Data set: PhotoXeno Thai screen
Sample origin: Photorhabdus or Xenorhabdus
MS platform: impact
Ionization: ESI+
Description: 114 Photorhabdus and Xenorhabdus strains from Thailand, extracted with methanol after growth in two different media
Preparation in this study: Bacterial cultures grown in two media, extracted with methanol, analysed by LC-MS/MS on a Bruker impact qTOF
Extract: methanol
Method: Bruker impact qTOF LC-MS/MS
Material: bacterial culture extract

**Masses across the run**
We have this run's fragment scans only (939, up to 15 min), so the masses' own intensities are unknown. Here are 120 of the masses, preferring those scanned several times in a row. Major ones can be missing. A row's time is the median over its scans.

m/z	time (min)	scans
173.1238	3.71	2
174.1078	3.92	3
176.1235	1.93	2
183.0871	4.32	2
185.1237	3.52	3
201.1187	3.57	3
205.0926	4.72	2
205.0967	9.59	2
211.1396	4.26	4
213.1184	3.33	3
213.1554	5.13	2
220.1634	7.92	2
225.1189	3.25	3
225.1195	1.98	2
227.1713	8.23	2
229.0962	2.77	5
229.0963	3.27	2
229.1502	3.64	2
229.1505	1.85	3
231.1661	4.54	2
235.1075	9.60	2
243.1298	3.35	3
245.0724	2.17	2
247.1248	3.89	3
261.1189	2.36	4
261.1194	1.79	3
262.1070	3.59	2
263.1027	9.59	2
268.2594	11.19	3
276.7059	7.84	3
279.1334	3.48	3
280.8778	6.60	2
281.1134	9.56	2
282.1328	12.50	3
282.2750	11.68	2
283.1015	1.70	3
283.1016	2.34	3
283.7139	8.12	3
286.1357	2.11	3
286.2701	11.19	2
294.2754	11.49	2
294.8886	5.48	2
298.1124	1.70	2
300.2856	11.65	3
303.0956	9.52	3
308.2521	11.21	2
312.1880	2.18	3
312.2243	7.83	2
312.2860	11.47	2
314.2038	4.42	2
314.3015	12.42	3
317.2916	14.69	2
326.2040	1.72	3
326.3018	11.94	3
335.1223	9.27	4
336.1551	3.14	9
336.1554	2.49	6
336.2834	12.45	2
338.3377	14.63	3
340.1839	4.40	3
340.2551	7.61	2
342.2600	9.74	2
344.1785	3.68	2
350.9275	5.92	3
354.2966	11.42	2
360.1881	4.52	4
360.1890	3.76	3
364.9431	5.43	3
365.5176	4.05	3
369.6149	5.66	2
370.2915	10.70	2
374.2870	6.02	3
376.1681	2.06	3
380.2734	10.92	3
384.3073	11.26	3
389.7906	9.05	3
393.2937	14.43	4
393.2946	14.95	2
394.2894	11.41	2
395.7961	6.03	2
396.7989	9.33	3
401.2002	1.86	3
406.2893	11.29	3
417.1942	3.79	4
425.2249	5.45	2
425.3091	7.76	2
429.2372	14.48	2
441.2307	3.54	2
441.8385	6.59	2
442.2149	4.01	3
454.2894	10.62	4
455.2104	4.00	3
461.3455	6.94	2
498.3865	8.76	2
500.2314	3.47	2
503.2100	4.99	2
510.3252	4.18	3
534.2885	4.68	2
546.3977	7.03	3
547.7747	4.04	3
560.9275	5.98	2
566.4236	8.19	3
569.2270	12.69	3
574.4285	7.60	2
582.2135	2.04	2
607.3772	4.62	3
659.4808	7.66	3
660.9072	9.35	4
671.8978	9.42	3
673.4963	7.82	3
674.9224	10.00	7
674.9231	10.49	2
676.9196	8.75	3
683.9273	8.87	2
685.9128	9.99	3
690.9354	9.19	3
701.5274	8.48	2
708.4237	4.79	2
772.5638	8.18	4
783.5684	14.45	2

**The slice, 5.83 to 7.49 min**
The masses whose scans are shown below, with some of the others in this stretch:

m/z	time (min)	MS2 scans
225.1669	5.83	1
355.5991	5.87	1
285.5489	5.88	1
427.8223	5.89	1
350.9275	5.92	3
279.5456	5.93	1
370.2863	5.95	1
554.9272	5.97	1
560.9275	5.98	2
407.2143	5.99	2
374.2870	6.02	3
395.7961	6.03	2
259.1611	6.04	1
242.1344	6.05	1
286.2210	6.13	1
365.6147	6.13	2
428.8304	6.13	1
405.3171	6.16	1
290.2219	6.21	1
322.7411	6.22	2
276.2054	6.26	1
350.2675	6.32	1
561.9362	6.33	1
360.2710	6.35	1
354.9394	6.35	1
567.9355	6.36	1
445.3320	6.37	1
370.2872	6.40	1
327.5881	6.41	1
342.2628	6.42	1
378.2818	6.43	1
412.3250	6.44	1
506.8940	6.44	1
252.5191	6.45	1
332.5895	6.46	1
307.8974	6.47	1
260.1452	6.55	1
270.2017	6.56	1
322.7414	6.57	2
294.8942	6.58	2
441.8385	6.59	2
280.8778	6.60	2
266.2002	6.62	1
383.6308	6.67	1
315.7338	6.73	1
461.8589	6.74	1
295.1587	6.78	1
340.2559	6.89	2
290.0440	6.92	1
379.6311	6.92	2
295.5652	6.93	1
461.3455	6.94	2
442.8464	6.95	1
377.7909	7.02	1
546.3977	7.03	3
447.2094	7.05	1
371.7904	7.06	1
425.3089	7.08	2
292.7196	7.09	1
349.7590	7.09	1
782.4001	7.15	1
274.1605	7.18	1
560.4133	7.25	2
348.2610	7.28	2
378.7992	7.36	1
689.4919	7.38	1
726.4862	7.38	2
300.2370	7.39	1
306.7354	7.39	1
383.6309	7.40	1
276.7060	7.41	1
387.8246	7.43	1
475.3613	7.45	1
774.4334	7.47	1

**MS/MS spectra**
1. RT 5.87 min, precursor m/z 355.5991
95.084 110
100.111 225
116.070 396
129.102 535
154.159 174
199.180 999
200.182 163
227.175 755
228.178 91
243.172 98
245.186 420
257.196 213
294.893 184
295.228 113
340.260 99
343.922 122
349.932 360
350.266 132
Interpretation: Small ions: 154.159 C10H20N+, 116.070 C5H10NO2+, 100.111 C6H14N+. No confident formula. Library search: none.

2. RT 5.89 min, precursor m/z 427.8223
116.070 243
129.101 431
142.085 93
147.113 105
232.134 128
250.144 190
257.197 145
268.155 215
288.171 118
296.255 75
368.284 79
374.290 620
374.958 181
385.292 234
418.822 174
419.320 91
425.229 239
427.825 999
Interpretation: Small ions: 116.070 C5H10NO2+. No confident formula. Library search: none.

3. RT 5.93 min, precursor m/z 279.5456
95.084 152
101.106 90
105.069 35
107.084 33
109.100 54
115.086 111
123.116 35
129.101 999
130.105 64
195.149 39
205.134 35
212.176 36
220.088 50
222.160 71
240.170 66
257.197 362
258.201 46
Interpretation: No confident formula. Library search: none.

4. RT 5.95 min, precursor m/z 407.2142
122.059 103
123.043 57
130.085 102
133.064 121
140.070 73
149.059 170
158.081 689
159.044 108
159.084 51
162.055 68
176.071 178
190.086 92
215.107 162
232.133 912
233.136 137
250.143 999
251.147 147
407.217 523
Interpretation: Likely Xenocoumacin 2, CC(C)CC(NC(=O)C(O)C(O)C1CCCN1)C1Cc2cccc(O)c2C(=O)O1 or a close isomer (C21H30N2O6, [M+H]+).
Chance of each structure for C21H30N2O6 [M+H]+: Xenocoumacin 2, CC(C)CC(NC(=O)C(O)C(O)C1CCCN1)C1Cc2cccc(O)c2C(=O)O1 (27%); none of these (73%)
Annotated peaks: 407.217: precursor; 250.143: C14H20NO3+; 232.133: C14H18NO2+; 215.107: C14H15O2+; 190.086: C11H12NO2+; 176.071: C10H10NO2+; 162.055: C9H8NO2+; 159.044: C10H7O2+; 158.081: C7H12NO3+; 149.059: C9H9O2+; 140.070: C7H10NO2+; 133.064: C9H9O+; 130.085: C6H12NO2+; 123.043: C7H7O2+; 122.059: C7H8NO+

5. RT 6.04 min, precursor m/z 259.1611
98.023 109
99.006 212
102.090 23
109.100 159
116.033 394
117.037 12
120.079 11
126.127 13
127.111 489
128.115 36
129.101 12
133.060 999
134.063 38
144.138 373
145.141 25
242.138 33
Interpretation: Tentatively 4-amino-2-(octanoylamino)-4-oxobutanoic acid, CCCCCCCC(=O)NC(CC(N)=O)C(=O)O or a related isomer (C12H22N2O4, [M+H]+). The candidate was generated in silico. Likely class: Carboxylic acids and derivatives.
Annotated peaks: 144.138: C8H18NO+; 133.060: C4H9N2O3+; 127.111: C8H15O+; 116.033: C4H6NO3+; 109.100: C8H13+; 99.006: C4H3O3+; 98.023: C4H4NO2+

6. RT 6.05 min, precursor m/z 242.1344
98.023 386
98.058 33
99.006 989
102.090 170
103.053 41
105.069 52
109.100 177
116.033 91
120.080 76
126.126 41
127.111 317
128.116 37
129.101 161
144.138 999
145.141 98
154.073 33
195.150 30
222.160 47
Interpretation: Elutes with scan 5, and together they fit one molecule, C12H22N2O4, as [M+H]+ there and [M+H-NH3]+ here. That would make the ion C12H20NO4+.
Annotated peaks: 144.138: C8H18NO+ loss of C4H2O3; 127.111: C8H15O+; 126.126: C8H16N+; 120.080: C8H10N+; 116.033: C4H6NO3+; 109.100: C8H13+; 105.069: C8H9+; 103.053: C8H7+; 102.090: C5H12NO+; 99.006: C4H3O3+; 98.023: C4H4NO2+

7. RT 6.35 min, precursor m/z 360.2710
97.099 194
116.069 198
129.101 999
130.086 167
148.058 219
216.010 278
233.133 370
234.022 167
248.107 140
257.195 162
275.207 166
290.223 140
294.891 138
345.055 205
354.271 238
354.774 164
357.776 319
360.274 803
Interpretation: Small ions: 116.069 C5H10NO2+, 97.099 C7H13+. No confident formula. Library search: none.

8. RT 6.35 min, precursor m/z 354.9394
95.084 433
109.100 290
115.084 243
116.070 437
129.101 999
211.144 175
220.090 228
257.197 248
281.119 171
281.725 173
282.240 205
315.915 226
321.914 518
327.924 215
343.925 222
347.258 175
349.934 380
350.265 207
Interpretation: Small ions: 116.070 C5H10NO2+, 115.084 C5H11N2O+. No confident formula. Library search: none.

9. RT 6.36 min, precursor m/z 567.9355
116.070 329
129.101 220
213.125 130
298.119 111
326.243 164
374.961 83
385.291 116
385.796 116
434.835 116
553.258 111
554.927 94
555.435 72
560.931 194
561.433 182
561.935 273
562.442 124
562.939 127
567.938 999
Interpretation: Small ions: 116.070 C5H10NO2+. No confident formula. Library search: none.

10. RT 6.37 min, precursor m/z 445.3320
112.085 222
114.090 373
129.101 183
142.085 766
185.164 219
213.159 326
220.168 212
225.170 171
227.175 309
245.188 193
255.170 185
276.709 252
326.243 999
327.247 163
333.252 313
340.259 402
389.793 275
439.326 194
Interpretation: No confident formula. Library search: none.

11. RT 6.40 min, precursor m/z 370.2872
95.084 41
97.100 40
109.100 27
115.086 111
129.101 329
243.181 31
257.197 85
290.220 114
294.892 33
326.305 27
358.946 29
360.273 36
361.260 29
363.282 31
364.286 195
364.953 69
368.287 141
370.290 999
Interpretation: Small ions: 115.086 C5H11N2O+, 97.100 C7H13+. No confident formula. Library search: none.

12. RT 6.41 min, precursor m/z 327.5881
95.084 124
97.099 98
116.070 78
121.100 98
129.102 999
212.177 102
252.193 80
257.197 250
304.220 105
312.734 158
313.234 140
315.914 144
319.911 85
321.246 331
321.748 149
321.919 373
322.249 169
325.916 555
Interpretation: Small ions: 116.070 C5H10NO2+, 97.099 C7H13+. No confident formula. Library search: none.

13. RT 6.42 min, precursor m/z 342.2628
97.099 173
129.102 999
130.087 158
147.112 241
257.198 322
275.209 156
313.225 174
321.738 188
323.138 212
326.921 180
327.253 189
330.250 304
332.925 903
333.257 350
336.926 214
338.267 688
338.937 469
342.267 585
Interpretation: Small ions: 97.099 C7H13+. No confident formula. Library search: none.

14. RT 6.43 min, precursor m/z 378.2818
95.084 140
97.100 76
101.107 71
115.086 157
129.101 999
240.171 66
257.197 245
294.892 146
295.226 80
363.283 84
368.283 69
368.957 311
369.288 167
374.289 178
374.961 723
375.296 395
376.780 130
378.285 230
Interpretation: Small ions: 115.086 C5H11N2O+, 101.107 C5H13N2+, 97.100 C7H13+. No confident formula. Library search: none.

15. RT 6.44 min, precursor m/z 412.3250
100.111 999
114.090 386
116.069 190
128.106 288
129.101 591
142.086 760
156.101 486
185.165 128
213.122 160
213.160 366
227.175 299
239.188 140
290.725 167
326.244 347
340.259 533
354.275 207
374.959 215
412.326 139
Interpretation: Small ions: 116.069 C5H10NO2+, 100.111 C6H14N+. No confident formula. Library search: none.

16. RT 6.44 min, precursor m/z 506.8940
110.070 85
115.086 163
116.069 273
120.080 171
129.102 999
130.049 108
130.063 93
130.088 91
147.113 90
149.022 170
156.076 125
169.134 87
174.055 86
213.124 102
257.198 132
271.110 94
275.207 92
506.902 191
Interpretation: Small ions: 116.069 C5H10NO2+, 115.086 C5H11N2O+. No confident formula. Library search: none.

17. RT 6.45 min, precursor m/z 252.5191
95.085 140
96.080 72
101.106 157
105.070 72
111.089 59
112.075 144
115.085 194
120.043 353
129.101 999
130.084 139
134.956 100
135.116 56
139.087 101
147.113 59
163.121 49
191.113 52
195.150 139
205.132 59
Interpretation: No confident formula. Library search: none.

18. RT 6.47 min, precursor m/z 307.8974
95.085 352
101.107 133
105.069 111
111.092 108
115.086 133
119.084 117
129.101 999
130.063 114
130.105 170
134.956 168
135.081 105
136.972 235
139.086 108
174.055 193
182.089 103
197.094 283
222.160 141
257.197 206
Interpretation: Small ions: 101.107 C5H13N2+. No confident formula. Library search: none.

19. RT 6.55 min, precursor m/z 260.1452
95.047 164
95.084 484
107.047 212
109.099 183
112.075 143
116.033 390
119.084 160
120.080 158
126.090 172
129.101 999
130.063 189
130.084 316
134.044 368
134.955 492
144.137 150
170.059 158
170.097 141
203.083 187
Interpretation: Small ions: 116.033 C4H6NO3+. No confident formula. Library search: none.

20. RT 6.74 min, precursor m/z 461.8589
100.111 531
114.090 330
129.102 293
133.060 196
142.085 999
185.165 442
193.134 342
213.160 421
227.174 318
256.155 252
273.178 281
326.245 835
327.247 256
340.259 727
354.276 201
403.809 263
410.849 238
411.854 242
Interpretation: Small ions: 100.111 C6H14N+. No confident formula. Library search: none.

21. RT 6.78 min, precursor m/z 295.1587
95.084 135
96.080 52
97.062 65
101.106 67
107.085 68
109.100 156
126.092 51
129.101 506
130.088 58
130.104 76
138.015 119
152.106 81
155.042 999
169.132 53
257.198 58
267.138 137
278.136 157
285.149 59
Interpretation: C13H24N2NaO4+; most likely C13H24N2O4 as [M+Na]+. No structure assigned. Likely class: Carboxylic acids and derivatives. Another ion of the same compound would help confirm this.
Annotated peaks: 278.136: C13H21NNaO4+ loss of NH3; 155.042: C4H8N2NaO3+; 152.106: C9H14NO+; 138.015: C4H5NNaO3+; 126.092: C7H12NO+; 109.100: C8H13+; 107.085: C8H11+; 101.106: C5H13N2+; 96.080: C6H10N+

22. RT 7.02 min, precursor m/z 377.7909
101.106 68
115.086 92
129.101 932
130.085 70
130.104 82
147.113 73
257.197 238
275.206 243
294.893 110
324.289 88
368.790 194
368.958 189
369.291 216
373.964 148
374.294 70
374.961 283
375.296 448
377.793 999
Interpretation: Small ions: 115.086 C5H11N2O+, 101.106 C5H13N2+. No confident formula. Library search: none.

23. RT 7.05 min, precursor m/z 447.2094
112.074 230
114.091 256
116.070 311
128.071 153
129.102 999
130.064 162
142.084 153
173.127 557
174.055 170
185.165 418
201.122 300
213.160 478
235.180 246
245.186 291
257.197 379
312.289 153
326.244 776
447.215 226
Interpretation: Small ions: 116.070 C5H10NO2+. No confident formula. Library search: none.

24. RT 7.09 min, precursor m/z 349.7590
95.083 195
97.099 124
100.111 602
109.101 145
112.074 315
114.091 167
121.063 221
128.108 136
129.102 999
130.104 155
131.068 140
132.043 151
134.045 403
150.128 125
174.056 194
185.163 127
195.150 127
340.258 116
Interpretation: Small ions: 100.111 C6H14N+, 97.099 C7H13+. No confident formula. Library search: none.

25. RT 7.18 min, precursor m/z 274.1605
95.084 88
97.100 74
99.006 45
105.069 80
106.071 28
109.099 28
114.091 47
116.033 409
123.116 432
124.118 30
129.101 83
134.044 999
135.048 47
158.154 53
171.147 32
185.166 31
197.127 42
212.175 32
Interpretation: C13H24NO5+; most likely C13H23NO5 as [M+H]+. No structure assigned. Likely class: Carboxylic acids and derivatives.
Chance of each structure for C13H23NO5 [M+H]+: Asp-C9:0, CCCCCCCCC(=O)NC(CC(=O)O)C(=O)O (in silico) (11%); none of these (89%)
Annotated peaks: 158.154: C9H20NO+; 134.044: C4H8NO4+; 123.116: C9H15+; 116.033: C4H6NO3+; 114.091: C6H12NO+; 105.069: C8H9+; 99.006: C4H3O3+; 97.100: C7H13+; 95.084: C7H11+

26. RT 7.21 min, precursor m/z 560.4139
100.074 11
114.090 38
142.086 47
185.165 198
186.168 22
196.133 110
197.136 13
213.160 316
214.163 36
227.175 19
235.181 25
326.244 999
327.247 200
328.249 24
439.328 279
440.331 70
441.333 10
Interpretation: Tentatively CNC(C(=O)NC(C(=O)N(C)C(C(=O)N(C)C(C(=O)NCCc1ccccc1)C(C)C)C(C)C)C(C)C)C(C)C or a related isomer (C31H53N5O4, [M+H]+). Likely class: Carboxylic acids and derivatives.
Annotated peaks: 213.160: C11H21N2O2+; 196.133: C11H18NO2+; 185.165: C10H21N2O+; 142.086: C7H12NO2+

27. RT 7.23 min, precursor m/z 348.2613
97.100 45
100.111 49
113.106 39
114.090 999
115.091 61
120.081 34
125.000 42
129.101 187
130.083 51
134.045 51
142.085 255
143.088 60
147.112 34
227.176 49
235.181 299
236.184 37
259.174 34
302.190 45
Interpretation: Ion formula probably C20H34N3O2+.
Annotated peaks: 235.181: C14H23N2O+; 142.085: C7H12NO2+; 114.090: C6H12NO+; 100.111: C6H14N+; 97.100: C7H13+

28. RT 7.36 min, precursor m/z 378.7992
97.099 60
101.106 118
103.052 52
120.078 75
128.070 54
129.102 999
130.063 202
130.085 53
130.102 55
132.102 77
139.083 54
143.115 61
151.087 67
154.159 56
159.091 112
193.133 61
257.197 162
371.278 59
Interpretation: Small ions: 154.159 C10H20N+, 101.106 C5H13N2+, 97.099 C7H13+. No confident formula. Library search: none.

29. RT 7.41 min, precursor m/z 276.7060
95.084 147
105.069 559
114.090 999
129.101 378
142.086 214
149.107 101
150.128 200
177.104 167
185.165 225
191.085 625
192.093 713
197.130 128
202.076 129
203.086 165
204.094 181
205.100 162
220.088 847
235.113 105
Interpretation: No confident formula. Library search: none.

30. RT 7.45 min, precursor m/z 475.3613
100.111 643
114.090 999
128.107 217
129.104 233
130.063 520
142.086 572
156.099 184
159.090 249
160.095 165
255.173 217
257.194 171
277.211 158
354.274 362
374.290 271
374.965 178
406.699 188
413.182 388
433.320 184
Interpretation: Small ions: 100.111 C6H14N+. No confident formula. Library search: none.

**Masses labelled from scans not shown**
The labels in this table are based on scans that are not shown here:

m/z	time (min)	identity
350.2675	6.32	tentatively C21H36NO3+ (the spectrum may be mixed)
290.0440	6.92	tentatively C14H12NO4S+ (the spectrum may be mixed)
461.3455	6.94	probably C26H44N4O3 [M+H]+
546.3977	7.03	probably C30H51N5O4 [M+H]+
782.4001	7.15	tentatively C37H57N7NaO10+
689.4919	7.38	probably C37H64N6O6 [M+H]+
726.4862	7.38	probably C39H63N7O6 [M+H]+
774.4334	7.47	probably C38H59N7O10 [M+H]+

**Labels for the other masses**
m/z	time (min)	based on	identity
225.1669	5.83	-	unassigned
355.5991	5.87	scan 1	unassigned
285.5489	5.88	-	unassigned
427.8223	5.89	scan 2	unassigned
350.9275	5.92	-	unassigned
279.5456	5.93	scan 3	unassigned
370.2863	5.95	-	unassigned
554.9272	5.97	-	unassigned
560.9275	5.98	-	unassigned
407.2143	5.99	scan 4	likely Xenocoumacin 2 or an isomer, C21H30N2O6 [M+H]+
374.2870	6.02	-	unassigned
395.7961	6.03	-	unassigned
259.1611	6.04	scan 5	tentatively 4-amino-2-(octanoylamino)-4-oxobutanoic acid or an isomer, C12H22N2O4 [M+H]+
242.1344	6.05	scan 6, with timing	probably [M+H-NH3]+ of the molecule that gives 259.1611 (tentatively 4-amino-2-(octanoylamino)-4-oxobutanoic acid or an isomer)
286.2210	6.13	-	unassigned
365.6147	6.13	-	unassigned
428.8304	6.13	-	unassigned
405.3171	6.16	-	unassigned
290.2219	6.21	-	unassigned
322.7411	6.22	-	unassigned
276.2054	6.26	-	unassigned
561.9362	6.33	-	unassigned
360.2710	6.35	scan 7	unassigned
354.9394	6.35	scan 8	unassigned
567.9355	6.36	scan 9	unassigned
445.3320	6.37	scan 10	unassigned
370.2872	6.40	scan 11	unassigned
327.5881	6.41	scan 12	unassigned
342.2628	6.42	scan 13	unassigned
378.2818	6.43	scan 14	unassigned
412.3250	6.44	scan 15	unassigned
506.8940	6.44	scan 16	unassigned
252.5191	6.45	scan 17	unassigned
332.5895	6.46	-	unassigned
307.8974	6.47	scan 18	unassigned
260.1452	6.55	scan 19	unassigned
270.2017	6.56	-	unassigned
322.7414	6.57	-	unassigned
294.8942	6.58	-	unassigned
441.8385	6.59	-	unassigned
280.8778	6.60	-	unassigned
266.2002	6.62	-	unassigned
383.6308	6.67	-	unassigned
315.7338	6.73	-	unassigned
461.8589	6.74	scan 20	unassigned
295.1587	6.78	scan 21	probably C13H24N2O4 [M+Na]+
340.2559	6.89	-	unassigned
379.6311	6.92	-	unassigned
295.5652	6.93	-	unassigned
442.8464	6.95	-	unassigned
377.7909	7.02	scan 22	unassigned
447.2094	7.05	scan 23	unassigned
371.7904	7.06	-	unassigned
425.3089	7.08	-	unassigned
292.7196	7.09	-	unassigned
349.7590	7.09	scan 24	unassigned
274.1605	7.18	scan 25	probably C13H23NO5 [M+H]+
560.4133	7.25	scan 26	tentatively CNC(C(=O)NC(C(=O)N(C)C(C(=O)N(C)C(C(=O)NCCc1ccccc1)C(C)C)C(C)C)C(C)C)C(C)C or an isomer, C31H53N5O4 [M+H]+
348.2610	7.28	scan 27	tentatively C20H34N3O2+
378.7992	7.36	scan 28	unassigned
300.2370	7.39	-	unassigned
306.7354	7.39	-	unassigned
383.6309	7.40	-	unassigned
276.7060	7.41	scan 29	unassigned
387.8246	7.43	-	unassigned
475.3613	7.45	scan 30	unassigned

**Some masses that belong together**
- At 6.04 min, 2 masses probably come from one molecule, tentatively 4-amino-2-(octanoylamino)-4-oxobutanoic acid or an isomer (C12H22N2O4): 259.1611 [M+H]+ and 242.1344 [M+H-NH3]+.